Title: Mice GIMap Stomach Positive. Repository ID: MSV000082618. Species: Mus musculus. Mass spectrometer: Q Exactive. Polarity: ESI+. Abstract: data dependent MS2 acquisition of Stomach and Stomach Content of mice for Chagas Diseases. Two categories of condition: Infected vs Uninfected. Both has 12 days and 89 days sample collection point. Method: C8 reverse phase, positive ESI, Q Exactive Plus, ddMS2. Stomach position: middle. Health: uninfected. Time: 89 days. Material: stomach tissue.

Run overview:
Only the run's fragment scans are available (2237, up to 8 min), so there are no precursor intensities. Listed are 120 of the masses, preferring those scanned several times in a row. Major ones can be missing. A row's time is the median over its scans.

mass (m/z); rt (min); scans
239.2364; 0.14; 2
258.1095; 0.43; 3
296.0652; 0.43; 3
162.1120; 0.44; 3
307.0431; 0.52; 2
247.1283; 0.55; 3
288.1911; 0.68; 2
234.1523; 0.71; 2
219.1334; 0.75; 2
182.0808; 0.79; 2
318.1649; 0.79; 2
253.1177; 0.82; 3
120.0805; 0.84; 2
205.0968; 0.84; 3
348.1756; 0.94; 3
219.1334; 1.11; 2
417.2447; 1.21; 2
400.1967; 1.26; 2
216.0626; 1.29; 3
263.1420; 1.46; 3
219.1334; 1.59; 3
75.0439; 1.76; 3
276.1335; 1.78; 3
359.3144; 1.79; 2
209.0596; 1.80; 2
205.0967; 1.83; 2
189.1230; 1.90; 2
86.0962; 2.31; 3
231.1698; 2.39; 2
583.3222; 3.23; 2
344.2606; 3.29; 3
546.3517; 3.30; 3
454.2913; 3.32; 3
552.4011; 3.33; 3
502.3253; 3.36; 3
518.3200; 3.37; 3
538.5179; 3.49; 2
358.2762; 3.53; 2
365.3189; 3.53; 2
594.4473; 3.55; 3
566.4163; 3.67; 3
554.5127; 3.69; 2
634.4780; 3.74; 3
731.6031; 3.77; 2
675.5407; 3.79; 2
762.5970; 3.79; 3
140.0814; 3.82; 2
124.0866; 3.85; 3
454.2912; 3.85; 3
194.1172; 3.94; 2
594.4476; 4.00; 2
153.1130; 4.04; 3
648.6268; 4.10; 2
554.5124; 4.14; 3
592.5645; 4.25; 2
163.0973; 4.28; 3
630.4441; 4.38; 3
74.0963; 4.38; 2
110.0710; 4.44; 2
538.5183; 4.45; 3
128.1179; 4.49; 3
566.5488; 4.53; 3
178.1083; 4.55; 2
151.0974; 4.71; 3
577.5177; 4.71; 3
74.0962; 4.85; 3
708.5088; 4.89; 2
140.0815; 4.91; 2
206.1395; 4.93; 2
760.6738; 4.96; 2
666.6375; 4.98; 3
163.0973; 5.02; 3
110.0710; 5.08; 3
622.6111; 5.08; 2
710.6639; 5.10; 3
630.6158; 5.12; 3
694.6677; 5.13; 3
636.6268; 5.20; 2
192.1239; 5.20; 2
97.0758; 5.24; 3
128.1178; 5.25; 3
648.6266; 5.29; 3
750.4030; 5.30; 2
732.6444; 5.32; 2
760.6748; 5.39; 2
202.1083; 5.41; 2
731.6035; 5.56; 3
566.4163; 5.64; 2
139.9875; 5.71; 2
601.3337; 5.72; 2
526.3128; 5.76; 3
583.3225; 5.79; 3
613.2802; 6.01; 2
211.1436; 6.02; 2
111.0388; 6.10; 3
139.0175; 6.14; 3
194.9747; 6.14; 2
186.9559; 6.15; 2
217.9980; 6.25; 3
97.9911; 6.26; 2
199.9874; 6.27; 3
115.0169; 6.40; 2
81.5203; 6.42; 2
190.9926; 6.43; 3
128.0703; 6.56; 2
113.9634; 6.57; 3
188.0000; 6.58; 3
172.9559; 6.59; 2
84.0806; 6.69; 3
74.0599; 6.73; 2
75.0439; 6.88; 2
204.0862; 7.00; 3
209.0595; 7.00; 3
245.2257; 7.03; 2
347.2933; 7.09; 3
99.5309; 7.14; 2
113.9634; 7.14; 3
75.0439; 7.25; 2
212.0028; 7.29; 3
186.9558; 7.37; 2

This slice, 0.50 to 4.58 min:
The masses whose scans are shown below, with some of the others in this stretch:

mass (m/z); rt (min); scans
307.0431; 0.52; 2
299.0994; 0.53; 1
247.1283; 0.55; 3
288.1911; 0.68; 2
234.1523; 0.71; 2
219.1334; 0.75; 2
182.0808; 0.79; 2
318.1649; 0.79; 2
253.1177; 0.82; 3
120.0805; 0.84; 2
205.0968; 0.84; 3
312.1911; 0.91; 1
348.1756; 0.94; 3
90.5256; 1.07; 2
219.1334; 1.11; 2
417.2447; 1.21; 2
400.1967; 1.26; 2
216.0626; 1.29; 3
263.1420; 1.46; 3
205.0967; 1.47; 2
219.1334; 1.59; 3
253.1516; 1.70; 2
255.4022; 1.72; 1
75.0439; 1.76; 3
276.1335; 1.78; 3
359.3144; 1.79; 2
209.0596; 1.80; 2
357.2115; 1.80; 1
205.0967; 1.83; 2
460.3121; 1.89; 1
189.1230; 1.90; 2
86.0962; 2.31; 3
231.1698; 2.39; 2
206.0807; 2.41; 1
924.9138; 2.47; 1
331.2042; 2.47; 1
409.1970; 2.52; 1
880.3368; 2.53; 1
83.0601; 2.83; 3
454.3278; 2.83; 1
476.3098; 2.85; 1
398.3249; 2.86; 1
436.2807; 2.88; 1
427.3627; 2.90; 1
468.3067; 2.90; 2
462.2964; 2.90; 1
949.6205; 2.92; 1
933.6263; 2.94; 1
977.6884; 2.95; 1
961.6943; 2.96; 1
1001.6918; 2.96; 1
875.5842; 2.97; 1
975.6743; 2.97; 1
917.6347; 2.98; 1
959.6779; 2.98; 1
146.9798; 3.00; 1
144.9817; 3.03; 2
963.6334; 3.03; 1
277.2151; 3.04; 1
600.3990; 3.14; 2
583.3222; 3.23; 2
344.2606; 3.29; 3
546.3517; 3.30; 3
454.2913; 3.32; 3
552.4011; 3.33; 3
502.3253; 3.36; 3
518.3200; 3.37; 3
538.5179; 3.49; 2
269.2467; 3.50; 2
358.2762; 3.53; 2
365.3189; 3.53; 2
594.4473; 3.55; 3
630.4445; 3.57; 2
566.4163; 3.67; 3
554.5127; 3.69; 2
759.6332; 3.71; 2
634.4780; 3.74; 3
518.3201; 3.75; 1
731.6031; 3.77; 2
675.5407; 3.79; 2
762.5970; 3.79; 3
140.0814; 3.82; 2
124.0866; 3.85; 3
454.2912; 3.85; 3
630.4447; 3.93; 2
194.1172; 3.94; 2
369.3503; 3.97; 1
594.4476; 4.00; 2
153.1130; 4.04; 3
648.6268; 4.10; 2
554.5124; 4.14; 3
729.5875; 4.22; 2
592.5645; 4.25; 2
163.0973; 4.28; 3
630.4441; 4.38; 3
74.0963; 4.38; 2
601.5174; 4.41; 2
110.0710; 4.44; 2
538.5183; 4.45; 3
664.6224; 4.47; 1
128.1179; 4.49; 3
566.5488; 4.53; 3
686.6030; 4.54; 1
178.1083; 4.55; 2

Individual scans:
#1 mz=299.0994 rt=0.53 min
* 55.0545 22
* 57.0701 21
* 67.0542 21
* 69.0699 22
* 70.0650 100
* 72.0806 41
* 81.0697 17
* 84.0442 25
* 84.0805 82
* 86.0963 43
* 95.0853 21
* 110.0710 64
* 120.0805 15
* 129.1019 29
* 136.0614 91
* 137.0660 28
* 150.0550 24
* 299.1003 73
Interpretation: Tentative composition C11H20KN2O5+. Another ion of the same compound would help confirm this.
Peaks: m/z 299.1003 C11H20KN2O5+ precursor; m/z 150.0550 C8H8NO2+; m/z 129.1019 C6H13N2O+; m/z 120.0805 C8H10N+; m/z 95.0853 C7H11+; m/z 86.0963 C5H12N+; m/z 84.0805 C5H10N+; m/z 84.0442 C4H6NO+; m/z 81.0697 C6H9+; m/z 72.0806 C4H10N+; m/z 70.0650 C4H8N+; m/z 69.0699 C5H9+; m/z 67.0542 C5H7+; m/z 57.0701 C4H9+; m/z 55.0545 C4H7+

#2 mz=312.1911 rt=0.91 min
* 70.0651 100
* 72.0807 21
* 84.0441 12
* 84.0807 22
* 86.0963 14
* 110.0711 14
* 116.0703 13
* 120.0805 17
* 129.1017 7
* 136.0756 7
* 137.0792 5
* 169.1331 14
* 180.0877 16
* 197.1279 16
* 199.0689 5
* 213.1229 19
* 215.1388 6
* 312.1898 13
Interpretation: Likely Val-pro-pro, CC(C)C(N)C(=O)N1CCCC1C(=O)N1CCCC1C(=O)O or a close isomer (C15H25N3O4, [M+H]+).
Peaks: m/z 312.1898 C15H26N3O4+ precursor; m/z 215.1388 C10H19N2O3+; m/z 213.1229 C10H17N2O3+; m/z 197.1279 C10H17N2O2+; m/z 169.1331 C9H17N2O+; m/z 136.0756 C8H10NO+; m/z 129.1017 C6H13N2O+; m/z 120.0805 C8H10N+; m/z 116.0703 C5H10NO2+; m/z 110.0711 C5H8N3+; m/z 86.0963 C5H12N+; m/z 84.0807 C5H10N+; m/z 84.0441 C4H6NO+; m/z 72.0807 C4H10N+; m/z 70.0651 C4H8N+

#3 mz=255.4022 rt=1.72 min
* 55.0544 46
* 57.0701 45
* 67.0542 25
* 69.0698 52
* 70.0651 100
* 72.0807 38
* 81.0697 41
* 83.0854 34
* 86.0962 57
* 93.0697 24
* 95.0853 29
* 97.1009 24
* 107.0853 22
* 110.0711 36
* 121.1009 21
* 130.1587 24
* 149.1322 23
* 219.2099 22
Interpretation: By mass alone: 55.0544 C4H7+.

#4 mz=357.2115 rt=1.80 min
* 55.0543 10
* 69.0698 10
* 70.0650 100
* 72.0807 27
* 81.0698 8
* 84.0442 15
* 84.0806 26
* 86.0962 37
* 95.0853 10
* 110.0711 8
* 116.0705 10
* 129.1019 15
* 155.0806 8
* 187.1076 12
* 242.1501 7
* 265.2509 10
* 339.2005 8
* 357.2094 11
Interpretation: Likely formula C16H28N4O5 ([M+H]+, ion C16H29N4O5+).
Peaks: m/z 357.2094 C16H29N4O5+ precursor; m/z 242.1501 C11H20N3O3+; m/z 187.1076 C8H15N2O3+; m/z 155.0806 C7H11N2O2+; m/z 129.1019 C6H13N2O+; m/z 116.0705 C5H10NO2+; m/z 110.0711 C5H8N3+; m/z 95.0853 C7H11+; m/z 86.0962 C5H12N+; m/z 84.0806 C5H10N+; m/z 84.0442 C4H6NO+; m/z 81.0698 C6H9+; m/z 72.0807 C4H10N+; m/z 70.0650 C4H8N+; m/z 69.0698 C5H9+; m/z 55.0543 C4H7+

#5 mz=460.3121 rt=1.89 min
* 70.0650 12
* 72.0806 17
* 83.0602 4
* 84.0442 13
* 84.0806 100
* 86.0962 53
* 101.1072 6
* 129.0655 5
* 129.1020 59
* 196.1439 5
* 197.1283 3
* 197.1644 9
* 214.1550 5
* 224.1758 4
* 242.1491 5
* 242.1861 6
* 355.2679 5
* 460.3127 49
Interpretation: Likely formula C21H41N5O6 ([M+H]+, ion C21H42N5O6+).
Possible structures for C21H41N5O6 [M+H]+ (probability): CC(C)CC(NC(=O)C(NC(=O)C(N)CCCCN)C(C)C)C(=O)NC(C(=O)O)C(C)O (in silico): 0.08; CCC(C)C(NC(=O)C(NC(=O)C(N)CCCCN)C(C)C)C(=O)NC(C(=O)O)C(C)O (in silico): 0.03; not listed: 0.89
Peaks: m/z 460.3127 C21H42N5O6+ precursor; m/z 242.1861 C12H24N3O2+; m/z 242.1491 C11H20N3O3+; m/z 224.1758 C12H22N3O+; m/z 214.1550 C10H20N3O2+; m/z 197.1644 C11H21N2O+; m/z 196.1439 C10H18N3O+; m/z 129.1020 C6H13N2O+; m/z 129.0655 C5H9N2O2+; m/z 101.1072 C5H13N2+; m/z 86.0962 C5H12N+; m/z 84.0806 C5H10N+; m/z 84.0442 C4H6NO+; m/z 83.0602 C4H7N2+; m/z 72.0806 C4H10N+; m/z 70.0650 C4H8N+

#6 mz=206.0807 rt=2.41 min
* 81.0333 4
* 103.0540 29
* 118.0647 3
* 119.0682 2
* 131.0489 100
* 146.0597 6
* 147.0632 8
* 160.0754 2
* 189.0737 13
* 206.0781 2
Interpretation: Ion formula C11H12NO3+; adduct and structure open. This scan alone may not settle the call.
Peaks: m/z 146.0597 C9H8NO+; m/z 131.0489 C9H7O+; m/z 103.0540 C8H7+

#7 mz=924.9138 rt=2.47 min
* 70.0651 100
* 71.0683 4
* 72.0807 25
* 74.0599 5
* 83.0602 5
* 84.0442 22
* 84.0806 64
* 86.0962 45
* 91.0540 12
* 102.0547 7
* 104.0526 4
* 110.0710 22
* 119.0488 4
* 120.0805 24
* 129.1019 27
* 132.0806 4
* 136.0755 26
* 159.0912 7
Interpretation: By mass alone: 159.0912 C10H11N2+, 136.0755 C8H10NO+, 129.1019 C6H13N2O+, 120.0805 C8H10N+, 110.0710 C5H8N3+, 102.0547 C4H8NO2+, 91.0540 C7H7+, 86.0962 C5H12N+, 84.0806 C5H10N+, 84.0442 C4H6NO+, 72.0807 C4H10N+, 70.0651 C4H8N+.

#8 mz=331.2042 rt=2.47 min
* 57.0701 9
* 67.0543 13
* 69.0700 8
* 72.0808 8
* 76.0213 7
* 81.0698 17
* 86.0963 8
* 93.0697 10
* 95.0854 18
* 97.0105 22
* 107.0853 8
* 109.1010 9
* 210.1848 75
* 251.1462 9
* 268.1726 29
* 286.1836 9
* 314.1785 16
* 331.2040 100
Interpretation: Likely formula C16H30N2O3S ([M+H]+, ion C16H31N2O3S+).
Peaks: m/z 331.2040 C16H31N2O3S+ precursor; m/z 314.1785 C16H28NO3S+; m/z 286.1836 C15H28NO2S+; m/z 268.1726 C15H26NOS+; m/z 251.1462 C15H23OS+; m/z 210.1848 C13H24NO+; m/z 109.1010 C8H13+; m/z 107.0853 C8H11+; m/z 97.0105 C5H5S+; m/z 95.0854 C7H11+; m/z 93.0697 C7H9+; m/z 86.0963 C5H12N+; m/z 81.0698 C6H9+; m/z 76.0213 C2H6NS+; m/z 72.0808 C4H10N+; m/z 69.0700 C5H9+; m/z 67.0543 C5H7+; m/z 57.0701 C4H9+

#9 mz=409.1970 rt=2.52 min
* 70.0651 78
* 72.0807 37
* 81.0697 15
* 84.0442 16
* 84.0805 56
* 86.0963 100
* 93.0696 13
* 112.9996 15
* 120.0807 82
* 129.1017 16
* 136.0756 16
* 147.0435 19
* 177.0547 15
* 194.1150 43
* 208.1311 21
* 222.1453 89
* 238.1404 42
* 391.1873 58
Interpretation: Losses from the precursor: H2O to 391.1873. By mass alone: 136.0756 C8H10NO+, 129.1017 C6H13N2O+, 120.0807 C8H10N+, 93.0696 C7H9+, 86.0963 C5H12N+, 84.0805 C5H10N+, 84.0442 C4H6NO+, 81.0697 C6H9+, 72.0807 C4H10N+, 70.0651 C4H8N+.

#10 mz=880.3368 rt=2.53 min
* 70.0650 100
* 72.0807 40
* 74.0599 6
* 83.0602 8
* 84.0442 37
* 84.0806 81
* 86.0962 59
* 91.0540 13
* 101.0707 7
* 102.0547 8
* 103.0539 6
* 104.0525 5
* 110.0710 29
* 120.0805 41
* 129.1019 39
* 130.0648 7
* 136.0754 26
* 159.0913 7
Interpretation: By mass alone: 159.0913 C10H11N2+, 136.0754 C8H10NO+, 130.0648 C9H8N+, 129.1019 C6H13N2O+, 120.0805 C8H10N+, 110.0710 C5H8N3+, 103.0539 C8H7+, 102.0547 C4H8NO2+, 101.0707 C4H9N2O+, 91.0540 C7H7+, 86.0962 C5H12N+, 84.0806 C5H10N+, 84.0442 C4H6NO+, 83.0602 C4H7N2+, 74.0599 C3H8NO+, 72.0807 C4H10N+, 70.0650 C4H8N+.

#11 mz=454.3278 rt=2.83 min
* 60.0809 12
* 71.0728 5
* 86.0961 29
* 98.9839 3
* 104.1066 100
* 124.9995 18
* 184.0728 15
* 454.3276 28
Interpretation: Likely the lipid LPC O-14:0 (C22H48NO6P, [M+H]+).
Peaks: m/z 454.3276 C22H49NO6P+ precursor; m/z 184.0728 C5H15NO4P+; m/z 124.9995 C2H6O4P+; m/z 104.1066 C5H14NO+; m/z 86.0961 C5H12N+; m/z 60.0809 C3H10N+

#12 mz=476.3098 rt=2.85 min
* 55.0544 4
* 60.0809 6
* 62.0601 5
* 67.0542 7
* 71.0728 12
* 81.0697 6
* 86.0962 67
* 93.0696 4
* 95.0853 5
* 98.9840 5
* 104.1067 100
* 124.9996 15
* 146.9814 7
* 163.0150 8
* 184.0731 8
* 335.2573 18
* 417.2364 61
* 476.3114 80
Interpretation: Comes out with scan 11, and the two masses fit one molecule, C22H48NO6P, as [M+H]+ there and [M+Na]+ here. Tentatively the lipid LPC O-14:0 (C22H48NO6P, [M+Na]+).
Peaks: m/z 476.3114 C22H48NNaO6P+ precursor; m/z 417.2364 C19H39NaO6P+; m/z 335.2573 C21H35O3+; m/z 146.9814 C2H5NaO4P+; m/z 104.1067 C5H14NO+; m/z 95.0853 C7H11+; m/z 86.0962 C5H12N+; m/z 81.0697 C6H9+; m/z 67.0542 C5H7+; m/z 62.0601 C2H8NO+; m/z 60.0809 C3H10N+; m/z 55.0544 C4H7+

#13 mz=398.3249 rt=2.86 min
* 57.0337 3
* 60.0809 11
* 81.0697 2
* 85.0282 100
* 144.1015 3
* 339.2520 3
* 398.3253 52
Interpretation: acylcarnitine; CAR 16:1; C23H43NO4; [M+H]+.
Peaks: m/z 398.3253 C23H44NO4+ precursor; m/z 85.0282 C4H5O2+; m/z 60.0809 C3H10N+

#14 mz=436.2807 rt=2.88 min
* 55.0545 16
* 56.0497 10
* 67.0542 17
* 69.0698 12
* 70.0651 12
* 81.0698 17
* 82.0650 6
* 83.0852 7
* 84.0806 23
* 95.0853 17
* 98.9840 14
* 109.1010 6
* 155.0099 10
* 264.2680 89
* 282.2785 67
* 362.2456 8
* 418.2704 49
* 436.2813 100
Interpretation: Appears at about the same time as scan 13, and together they fit one molecule, C23H43NO4, as [M+H]+ there and [M+K]+ here. From this scan alone: Tentative composition C21H43NO6P+.
Peaks: m/z 436.2813 C21H43NO6P+ precursor; m/z 418.2704 C21H41NO5P+; m/z 362.2456 C18H37NO4P+; m/z 282.2785 C18H36NO+; m/z 264.2680 C18H34N+; m/z 155.0099 C3H8O5P+; m/z 109.1010 C8H13+; m/z 98.9840 H4O4P+; m/z 95.0853 C7H11+; m/z 84.0806 C5H10N+; m/z 83.0852 C6H11+; m/z 82.0650 C5H8N+; m/z 81.0698 C6H9+; m/z 70.0651 C4H8N+; m/z 69.0698 C5H9+; m/z 67.0542 C5H7+; m/z 56.0497 C3H6N+; m/z 55.0545 C4H7+

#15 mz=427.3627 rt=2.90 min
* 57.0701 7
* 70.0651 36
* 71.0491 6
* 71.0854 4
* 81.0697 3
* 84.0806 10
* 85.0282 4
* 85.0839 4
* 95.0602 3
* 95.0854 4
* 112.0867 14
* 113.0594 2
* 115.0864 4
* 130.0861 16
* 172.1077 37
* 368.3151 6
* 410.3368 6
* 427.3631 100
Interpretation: Likely CCCCCCCCCCCCCCCC(=O)NC(CCCN=C(N)N)C(=O)OC or a close isomer (C23H46N4O3, [M+H]+).
Peaks: m/z 427.3631 C23H47N4O3+ precursor; m/z 410.3368 C23H44N3O3+; m/z 368.3151 C22H42NO3+; m/z 172.1077 C7H14N3O2+; m/z 130.0861 C6H12NO2+; m/z 115.0864 C5H11N2O+; m/z 113.0594 C6H9O2+; m/z 112.0867 C5H10N3+; m/z 95.0854 C7H11+; m/z 95.0602 C5H7N2+; m/z 85.0282 C4H5O2+; m/z 84.0806 C5H10N+; m/z 81.0697 C6H9+; m/z 71.0854 C5H11+; m/z 71.0491 C4H7O+; m/z 70.0651 C4H8N+; m/z 57.0701 C4H9+

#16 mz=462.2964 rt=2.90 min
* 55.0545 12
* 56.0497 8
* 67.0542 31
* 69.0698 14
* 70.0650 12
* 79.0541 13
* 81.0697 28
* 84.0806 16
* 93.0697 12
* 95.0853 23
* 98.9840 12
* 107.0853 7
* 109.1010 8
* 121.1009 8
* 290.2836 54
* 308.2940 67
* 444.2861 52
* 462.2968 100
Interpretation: Likely the lipid LPE O-18:3 (C23H44NO6P, [M+H]+).
Peaks: m/z 462.2968 C23H45NO6P+ precursor; m/z 444.2861 C23H43NO5P+; m/z 308.2940 C20H38NO+; m/z 290.2836 C20H36N+; m/z 121.1009 C9H13+; m/z 109.1010 C8H13+; m/z 107.0853 C8H11+; m/z 98.9840 H4O4P+; m/z 95.0853 C7H11+; m/z 93.0697 C7H9+; m/z 84.0806 C5H10N+; m/z 81.0697 C6H9+; m/z 79.0541 C6H7+; m/z 70.0650 C4H8N+; m/z 69.0698 C5H9+; m/z 67.0542 C5H7+; m/z 56.0497 C3H6N+; m/z 55.0545 C4H7+

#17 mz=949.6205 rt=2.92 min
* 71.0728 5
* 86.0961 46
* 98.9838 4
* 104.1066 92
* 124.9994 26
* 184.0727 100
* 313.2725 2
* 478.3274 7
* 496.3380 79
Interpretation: By mass alone: 104.1066 C5H14NO+, 86.0961 C5H12N+.

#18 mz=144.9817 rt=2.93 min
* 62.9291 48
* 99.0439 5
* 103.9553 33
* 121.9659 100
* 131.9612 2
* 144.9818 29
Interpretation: Likely inorganic or metal-containing ion.

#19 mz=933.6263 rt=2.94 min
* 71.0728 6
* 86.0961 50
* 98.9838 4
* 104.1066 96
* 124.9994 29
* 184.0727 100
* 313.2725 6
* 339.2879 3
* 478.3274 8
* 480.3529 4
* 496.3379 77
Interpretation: By mass alone: 104.1066 C5H14NO+, 86.0961 C5H12N+.

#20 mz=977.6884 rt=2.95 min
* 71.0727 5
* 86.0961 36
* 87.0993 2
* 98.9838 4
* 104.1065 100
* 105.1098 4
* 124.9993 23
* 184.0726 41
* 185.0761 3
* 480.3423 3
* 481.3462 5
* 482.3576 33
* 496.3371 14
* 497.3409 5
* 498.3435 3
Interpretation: By mass alone: 104.1065 C5H14NO+, 86.0961 C5H12N+.

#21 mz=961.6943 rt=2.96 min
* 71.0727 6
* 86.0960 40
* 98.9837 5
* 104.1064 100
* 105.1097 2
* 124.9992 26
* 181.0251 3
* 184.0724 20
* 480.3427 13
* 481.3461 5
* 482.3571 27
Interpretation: By mass alone: 104.1064 C5H14NO+, 86.0960 C5H12N+.

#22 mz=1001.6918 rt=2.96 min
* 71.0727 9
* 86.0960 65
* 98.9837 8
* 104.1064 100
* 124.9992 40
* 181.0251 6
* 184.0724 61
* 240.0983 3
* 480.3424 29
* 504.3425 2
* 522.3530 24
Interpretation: By mass alone: 104.1064 C5H14NO+, 86.0960 C5H12N+.

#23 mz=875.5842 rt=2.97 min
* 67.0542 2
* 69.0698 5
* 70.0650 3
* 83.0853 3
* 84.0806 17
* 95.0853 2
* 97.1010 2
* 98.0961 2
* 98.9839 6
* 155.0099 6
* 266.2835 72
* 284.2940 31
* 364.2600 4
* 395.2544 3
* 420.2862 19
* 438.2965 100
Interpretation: Tentative composition C42H89N2O12P2+.
Peaks: m/z 438.2965 C21H45NO6P+; m/z 420.2862 C21H43NO5P+; m/z 364.2600 C18H39NO4P+; m/z 284.2940 C18H38NO+; m/z 266.2835 C18H36N+; m/z 155.0099 C3H8O5P+; m/z 98.9839 H4O4P+; m/z 84.0806 C5H10N+; m/z 69.0698 C5H9+

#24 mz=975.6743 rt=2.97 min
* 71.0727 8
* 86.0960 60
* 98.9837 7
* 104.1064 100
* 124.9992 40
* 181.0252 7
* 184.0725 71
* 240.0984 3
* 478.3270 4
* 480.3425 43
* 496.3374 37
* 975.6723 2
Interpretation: By mass alone: 104.1064 C5H14NO+, 86.0960 C5H12N+.

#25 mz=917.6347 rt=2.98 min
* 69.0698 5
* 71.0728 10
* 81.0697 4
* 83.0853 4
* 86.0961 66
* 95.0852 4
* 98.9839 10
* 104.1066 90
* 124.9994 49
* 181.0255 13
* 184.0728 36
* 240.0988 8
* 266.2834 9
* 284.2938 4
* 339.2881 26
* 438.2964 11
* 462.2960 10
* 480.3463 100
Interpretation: By mass alone: 104.1066 C5H14NO+, 86.0961 C5H12N+, 69.0698 C5H9+.

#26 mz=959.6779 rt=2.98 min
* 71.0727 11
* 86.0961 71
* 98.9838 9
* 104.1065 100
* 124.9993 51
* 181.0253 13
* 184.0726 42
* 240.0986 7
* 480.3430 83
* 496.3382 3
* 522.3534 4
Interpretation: Tentative composition C48H101N2O12P2+.
Peaks: m/z 480.3430 C24H51NO6P+; m/z 240.0986 C8H19NO5P+; m/z 184.0726 C5H15NO4P+; m/z 181.0253 C5H10O5P+; m/z 124.9993 C2H6O4P+; m/z 104.1065 C5H14NO+; m/z 98.9838 H4O4P+; m/z 86.0961 C5H12N+

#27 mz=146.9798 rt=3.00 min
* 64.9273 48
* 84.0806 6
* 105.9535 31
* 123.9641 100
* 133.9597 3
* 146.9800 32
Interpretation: Likely inorganic or metal-containing ion. This scan alone may not settle the call.

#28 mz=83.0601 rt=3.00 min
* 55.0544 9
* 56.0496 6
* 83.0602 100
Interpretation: Likely formula C4H6N2 ([M+H]+, ion C4H7N2+).

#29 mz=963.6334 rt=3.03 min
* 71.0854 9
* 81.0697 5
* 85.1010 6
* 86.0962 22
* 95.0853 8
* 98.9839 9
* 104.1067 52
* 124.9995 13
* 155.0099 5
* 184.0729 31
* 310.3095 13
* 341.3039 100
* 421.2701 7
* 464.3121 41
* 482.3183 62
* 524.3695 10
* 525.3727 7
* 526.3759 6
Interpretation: Tentative composition C46H97N2O14P2+. Class: Glycerophospholipids.
Peaks: m/z 464.3121 C23H47NO6P+; m/z 341.3039 C21H41O3+; m/z 310.3095 C20H40NO+; m/z 184.0729 C5H15NO4P+; m/z 155.0099 C3H8O5P+; m/z 124.9995 C2H6O4P+; m/z 104.1067 C5H14NO+; m/z 98.9839 H4O4P+; m/z 95.0853 C7H11+; m/z 86.0962 C5H12N+; m/z 85.1010 C6H13+; m/z 81.0697 C6H9+; m/z 71.0854 C5H11+

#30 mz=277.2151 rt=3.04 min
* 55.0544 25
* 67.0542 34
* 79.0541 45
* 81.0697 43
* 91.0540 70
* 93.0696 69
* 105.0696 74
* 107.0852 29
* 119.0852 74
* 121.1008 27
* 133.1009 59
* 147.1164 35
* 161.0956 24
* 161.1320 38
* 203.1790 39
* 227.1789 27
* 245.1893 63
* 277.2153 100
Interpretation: Ion formula C18H29O2+; adduct and structure open. This scan alone may not settle the call.
Peaks: m/z 277.2153 C18H29O2+ precursor; m/z 245.1893 C17H25O+; m/z 227.1789 C17H23+; m/z 203.1790 C15H23+; m/z 161.1320 C12H17+; m/z 161.0956 C11H13O+; m/z 147.1164 C11H15+; m/z 133.1009 C10H13+; m/z 121.1008 C9H13+; m/z 119.0852 C9H11+; m/z 107.0852 C8H11+; m/z 105.0696 C8H9+; m/z 93.0696 C7H9+; m/z 91.0540 C7H7+; m/z 81.0697 C6H9+; m/z 79.0541 C6H7+; m/z 67.0542 C5H7+; m/z 55.0544 C4H7+

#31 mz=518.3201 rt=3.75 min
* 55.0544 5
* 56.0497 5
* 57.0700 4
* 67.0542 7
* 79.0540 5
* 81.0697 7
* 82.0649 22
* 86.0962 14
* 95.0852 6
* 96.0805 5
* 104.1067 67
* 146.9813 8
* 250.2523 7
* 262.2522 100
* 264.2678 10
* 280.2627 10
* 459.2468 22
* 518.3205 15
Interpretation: Tentatively the lipid LPC 16:0 (C24H50NO7P, [M+Na]+).
Peaks: m/z 518.3205 C24H50NNaO7P+ precursor; m/z 459.2468 C21H41NaO7P+; m/z 280.2627 C18H34NO+; m/z 264.2678 C18H34N+; m/z 262.2522 C18H32N+; m/z 250.2523 C17H32N+; m/z 146.9813 C2H5NaO4P+; m/z 104.1067 C5H14NO+; m/z 96.0805 C6H10N+; m/z 95.0852 C7H11+; m/z 86.0962 C5H12N+; m/z 82.0649 C5H8N+; m/z 81.0697 C6H9+; m/z 79.0540 C6H7+; m/z 67.0542 C5H7+; m/z 57.0700 C4H9+; m/z 56.0497 C3H6N+; m/z 55.0544 C4H7+

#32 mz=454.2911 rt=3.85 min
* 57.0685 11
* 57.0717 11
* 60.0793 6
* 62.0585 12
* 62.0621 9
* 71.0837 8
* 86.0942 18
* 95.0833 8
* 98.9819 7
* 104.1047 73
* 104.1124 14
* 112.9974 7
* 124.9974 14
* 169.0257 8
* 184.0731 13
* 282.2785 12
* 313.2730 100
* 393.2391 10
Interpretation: Ion formula C21H45NO7P+; adduct and structure open. This scan alone may not settle the call.

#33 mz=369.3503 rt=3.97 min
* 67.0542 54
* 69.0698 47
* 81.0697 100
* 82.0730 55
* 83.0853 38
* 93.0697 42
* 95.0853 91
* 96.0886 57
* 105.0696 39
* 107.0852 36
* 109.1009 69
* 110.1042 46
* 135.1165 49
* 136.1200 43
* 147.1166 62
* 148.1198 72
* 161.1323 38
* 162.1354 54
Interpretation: Tentative composition C27H45+.
Peaks: m/z 161.1323 C12H17+; m/z 147.1166 C11H15+; m/z 135.1165 C10H15+; m/z 109.1009 C8H13+; m/z 107.0852 C8H11+; m/z 105.0696 C8H9+; m/z 95.0853 C7H11+; m/z 93.0697 C7H9+; m/z 83.0853 C6H11+; m/z 81.0697 C6H9+; m/z 69.0698 C5H9+; m/z 67.0542 C5H7+

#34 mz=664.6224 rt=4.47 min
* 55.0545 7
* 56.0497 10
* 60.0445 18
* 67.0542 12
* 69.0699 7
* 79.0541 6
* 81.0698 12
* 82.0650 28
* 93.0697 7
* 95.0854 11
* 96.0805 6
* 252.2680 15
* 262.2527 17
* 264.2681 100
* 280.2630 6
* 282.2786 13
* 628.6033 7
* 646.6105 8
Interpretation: Tentatively the lipid Cer 42:2;O3 (C42H81NO4, [M+H]+).
Peaks: m/z 646.6105 C42H80NO3+; m/z 628.6033 C42H78NO2+; m/z 282.2786 C18H36NO+; m/z 280.2630 C18H34NO+; m/z 264.2681 C18H34N+; m/z 262.2527 C18H32N+; m/z 252.2680 C17H34N+; m/z 96.0805 C6H10N+; m/z 95.0854 C7H11+; m/z 93.0697 C7H9+; m/z 82.0650 C5H8N+; m/z 81.0698 C6H9+; m/z 79.0541 C6H7+; m/z 69.0699 C5H9+; m/z 67.0542 C5H7+; m/z 60.0445 C2H6NO+; m/z 56.0497 C3H6N+; m/z 55.0545 C4H7+

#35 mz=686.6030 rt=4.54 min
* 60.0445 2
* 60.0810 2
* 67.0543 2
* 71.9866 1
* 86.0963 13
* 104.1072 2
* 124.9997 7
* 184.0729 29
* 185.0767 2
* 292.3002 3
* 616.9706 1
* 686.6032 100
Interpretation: Elutes with scan 34, and the two masses fit one molecule, C42H81NO4, as [M+H]+ there and [M+Na]+ here. Without that clue: By mass alone: 104.1072 C5H14NO+, 86.0963 C5H12N+, 67.0543 C5H7+, 60.0810 C3H10N+, 60.0445 C2H6NO+.

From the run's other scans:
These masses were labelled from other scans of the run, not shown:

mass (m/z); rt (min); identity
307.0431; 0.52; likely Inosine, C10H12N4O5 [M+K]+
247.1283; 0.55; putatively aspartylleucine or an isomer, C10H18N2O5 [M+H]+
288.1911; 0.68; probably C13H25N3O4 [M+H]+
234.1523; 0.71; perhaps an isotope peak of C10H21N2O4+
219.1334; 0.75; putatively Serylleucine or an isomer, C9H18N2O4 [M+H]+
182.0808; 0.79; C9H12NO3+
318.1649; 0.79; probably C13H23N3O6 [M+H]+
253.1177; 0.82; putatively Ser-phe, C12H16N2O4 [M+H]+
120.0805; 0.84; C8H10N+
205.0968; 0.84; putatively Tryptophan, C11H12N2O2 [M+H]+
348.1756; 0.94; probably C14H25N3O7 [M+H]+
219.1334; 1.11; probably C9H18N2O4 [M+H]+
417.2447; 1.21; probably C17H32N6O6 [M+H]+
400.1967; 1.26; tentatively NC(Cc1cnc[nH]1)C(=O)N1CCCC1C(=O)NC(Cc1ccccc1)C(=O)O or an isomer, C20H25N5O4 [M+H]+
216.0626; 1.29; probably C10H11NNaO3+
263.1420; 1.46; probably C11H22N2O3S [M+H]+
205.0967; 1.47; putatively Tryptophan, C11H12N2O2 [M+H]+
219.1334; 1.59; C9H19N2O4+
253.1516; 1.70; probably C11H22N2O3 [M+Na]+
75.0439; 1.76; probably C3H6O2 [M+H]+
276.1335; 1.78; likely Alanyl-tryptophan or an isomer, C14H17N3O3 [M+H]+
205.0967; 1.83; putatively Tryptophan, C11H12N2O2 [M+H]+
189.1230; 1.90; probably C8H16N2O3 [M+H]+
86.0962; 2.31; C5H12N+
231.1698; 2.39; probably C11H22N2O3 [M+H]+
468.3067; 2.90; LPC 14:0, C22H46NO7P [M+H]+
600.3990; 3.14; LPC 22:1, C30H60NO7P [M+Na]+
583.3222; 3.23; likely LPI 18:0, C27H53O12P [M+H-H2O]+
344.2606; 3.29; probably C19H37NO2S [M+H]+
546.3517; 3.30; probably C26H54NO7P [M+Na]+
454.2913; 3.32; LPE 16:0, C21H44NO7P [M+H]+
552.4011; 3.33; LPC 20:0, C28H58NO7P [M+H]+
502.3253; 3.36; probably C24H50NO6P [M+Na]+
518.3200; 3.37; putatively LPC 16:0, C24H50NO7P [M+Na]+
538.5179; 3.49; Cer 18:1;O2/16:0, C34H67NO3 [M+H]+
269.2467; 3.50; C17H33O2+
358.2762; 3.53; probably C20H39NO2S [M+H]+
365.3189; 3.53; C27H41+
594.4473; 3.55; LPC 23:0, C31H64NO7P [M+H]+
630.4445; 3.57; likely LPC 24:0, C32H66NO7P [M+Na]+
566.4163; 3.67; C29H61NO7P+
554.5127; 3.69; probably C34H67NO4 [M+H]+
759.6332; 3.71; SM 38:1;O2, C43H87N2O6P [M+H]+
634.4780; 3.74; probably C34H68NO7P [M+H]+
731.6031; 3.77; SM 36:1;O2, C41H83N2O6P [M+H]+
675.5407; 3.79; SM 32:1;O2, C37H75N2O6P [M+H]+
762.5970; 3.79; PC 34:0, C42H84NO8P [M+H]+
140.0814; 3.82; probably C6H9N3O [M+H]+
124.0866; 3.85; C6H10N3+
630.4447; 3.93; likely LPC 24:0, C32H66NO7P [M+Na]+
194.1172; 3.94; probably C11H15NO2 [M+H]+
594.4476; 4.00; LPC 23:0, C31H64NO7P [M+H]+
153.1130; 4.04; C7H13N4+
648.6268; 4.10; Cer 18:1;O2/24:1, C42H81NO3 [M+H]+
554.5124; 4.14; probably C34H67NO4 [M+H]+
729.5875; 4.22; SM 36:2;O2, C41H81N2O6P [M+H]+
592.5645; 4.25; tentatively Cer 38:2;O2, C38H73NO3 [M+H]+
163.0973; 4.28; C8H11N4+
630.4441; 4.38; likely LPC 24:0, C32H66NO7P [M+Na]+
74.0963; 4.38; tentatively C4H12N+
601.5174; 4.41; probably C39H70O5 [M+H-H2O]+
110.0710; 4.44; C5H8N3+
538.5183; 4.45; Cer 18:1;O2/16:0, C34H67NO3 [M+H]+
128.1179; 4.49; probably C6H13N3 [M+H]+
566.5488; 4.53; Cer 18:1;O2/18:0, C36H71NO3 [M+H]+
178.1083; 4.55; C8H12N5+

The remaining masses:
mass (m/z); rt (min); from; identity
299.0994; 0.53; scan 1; tentatively C11H20KN2O5+
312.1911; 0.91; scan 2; likely Val-pro-pro or an isomer, C15H25N3O4 [M+H]+
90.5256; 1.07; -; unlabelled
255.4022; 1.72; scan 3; unlabelled
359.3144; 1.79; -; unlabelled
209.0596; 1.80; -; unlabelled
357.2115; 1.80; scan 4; probably C16H28N4O5 [M+H]+
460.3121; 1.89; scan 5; probably C21H41N5O6 [M+H]+
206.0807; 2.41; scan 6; probably C11H12NO3+
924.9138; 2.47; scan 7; unlabelled
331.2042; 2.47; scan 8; probably C16H30N2O3S [M+H]+
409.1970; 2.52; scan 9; unlabelled
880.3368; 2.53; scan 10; unlabelled
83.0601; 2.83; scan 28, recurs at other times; probably C4H6N2 [M+H]+ (perhaps background, or a peak's tail)
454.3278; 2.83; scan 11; likely LPC O-14:0, C22H48NO6P [M+H]+
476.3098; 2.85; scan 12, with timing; probably [M+Na]+ of the molecule that gives 454.3278 (likely LPC O-14:0)
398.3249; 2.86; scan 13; CAR 16:1, C23H43NO4 [M+H]+
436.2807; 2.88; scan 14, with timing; tentatively C21H43NO6P+, though it may just be [M+K]+ of the molecule that gives 398.3249 (CAR 16:1)
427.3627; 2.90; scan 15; likely CCCCCCCCCCCCCCCC(=O)NC(CCCN=C(N)N)C(=O)OC or an isomer, C23H46N4O3 [M+H]+
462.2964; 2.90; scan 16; likely LPE O-18:3, C23H44NO6P [M+H]+
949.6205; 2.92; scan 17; unlabelled
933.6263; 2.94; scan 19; unlabelled
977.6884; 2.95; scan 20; unlabelled
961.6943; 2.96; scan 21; unlabelled
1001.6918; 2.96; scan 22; unlabelled
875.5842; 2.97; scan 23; tentatively C42H89N2O12P2+
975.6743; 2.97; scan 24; unlabelled
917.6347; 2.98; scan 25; unlabelled
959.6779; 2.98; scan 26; tentatively C48H101N2O12P2+
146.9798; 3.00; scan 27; probably an inorganic or metal-containing ion
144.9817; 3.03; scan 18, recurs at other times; probably an inorganic or metal-containing ion (perhaps background, or a peak's tail)
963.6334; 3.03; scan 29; tentatively C46H97N2O14P2+
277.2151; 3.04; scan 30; probably C18H29O2+
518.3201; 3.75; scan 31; tentatively LPC 16:0, C24H50NO7P [M+Na]+
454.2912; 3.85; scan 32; probably C21H45NO7P+
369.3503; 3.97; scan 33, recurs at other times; tentatively C27H45+ (perhaps background, or a peak's tail)
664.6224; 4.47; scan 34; tentatively Cer 42:2;O3, C42H81NO4 [M+H]+
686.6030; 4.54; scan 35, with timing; probably [M+Na]+ of the molecule that gives 664.6224 (tentatively Cer 42:2;O3)

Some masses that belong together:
- At 2.83 min, 2 masses probably come from one molecule, likely LPC O-14:0 (C22H48NO6P): 454.3278 [M+H]+ and 476.3098 [M+Na]+.
- At 4.47 min, 2 masses probably come from one molecule, tentatively Cer 42:2;O3 (C42H81NO4): 664.6224 [M+H]+ and 686.6030 [M+Na]+.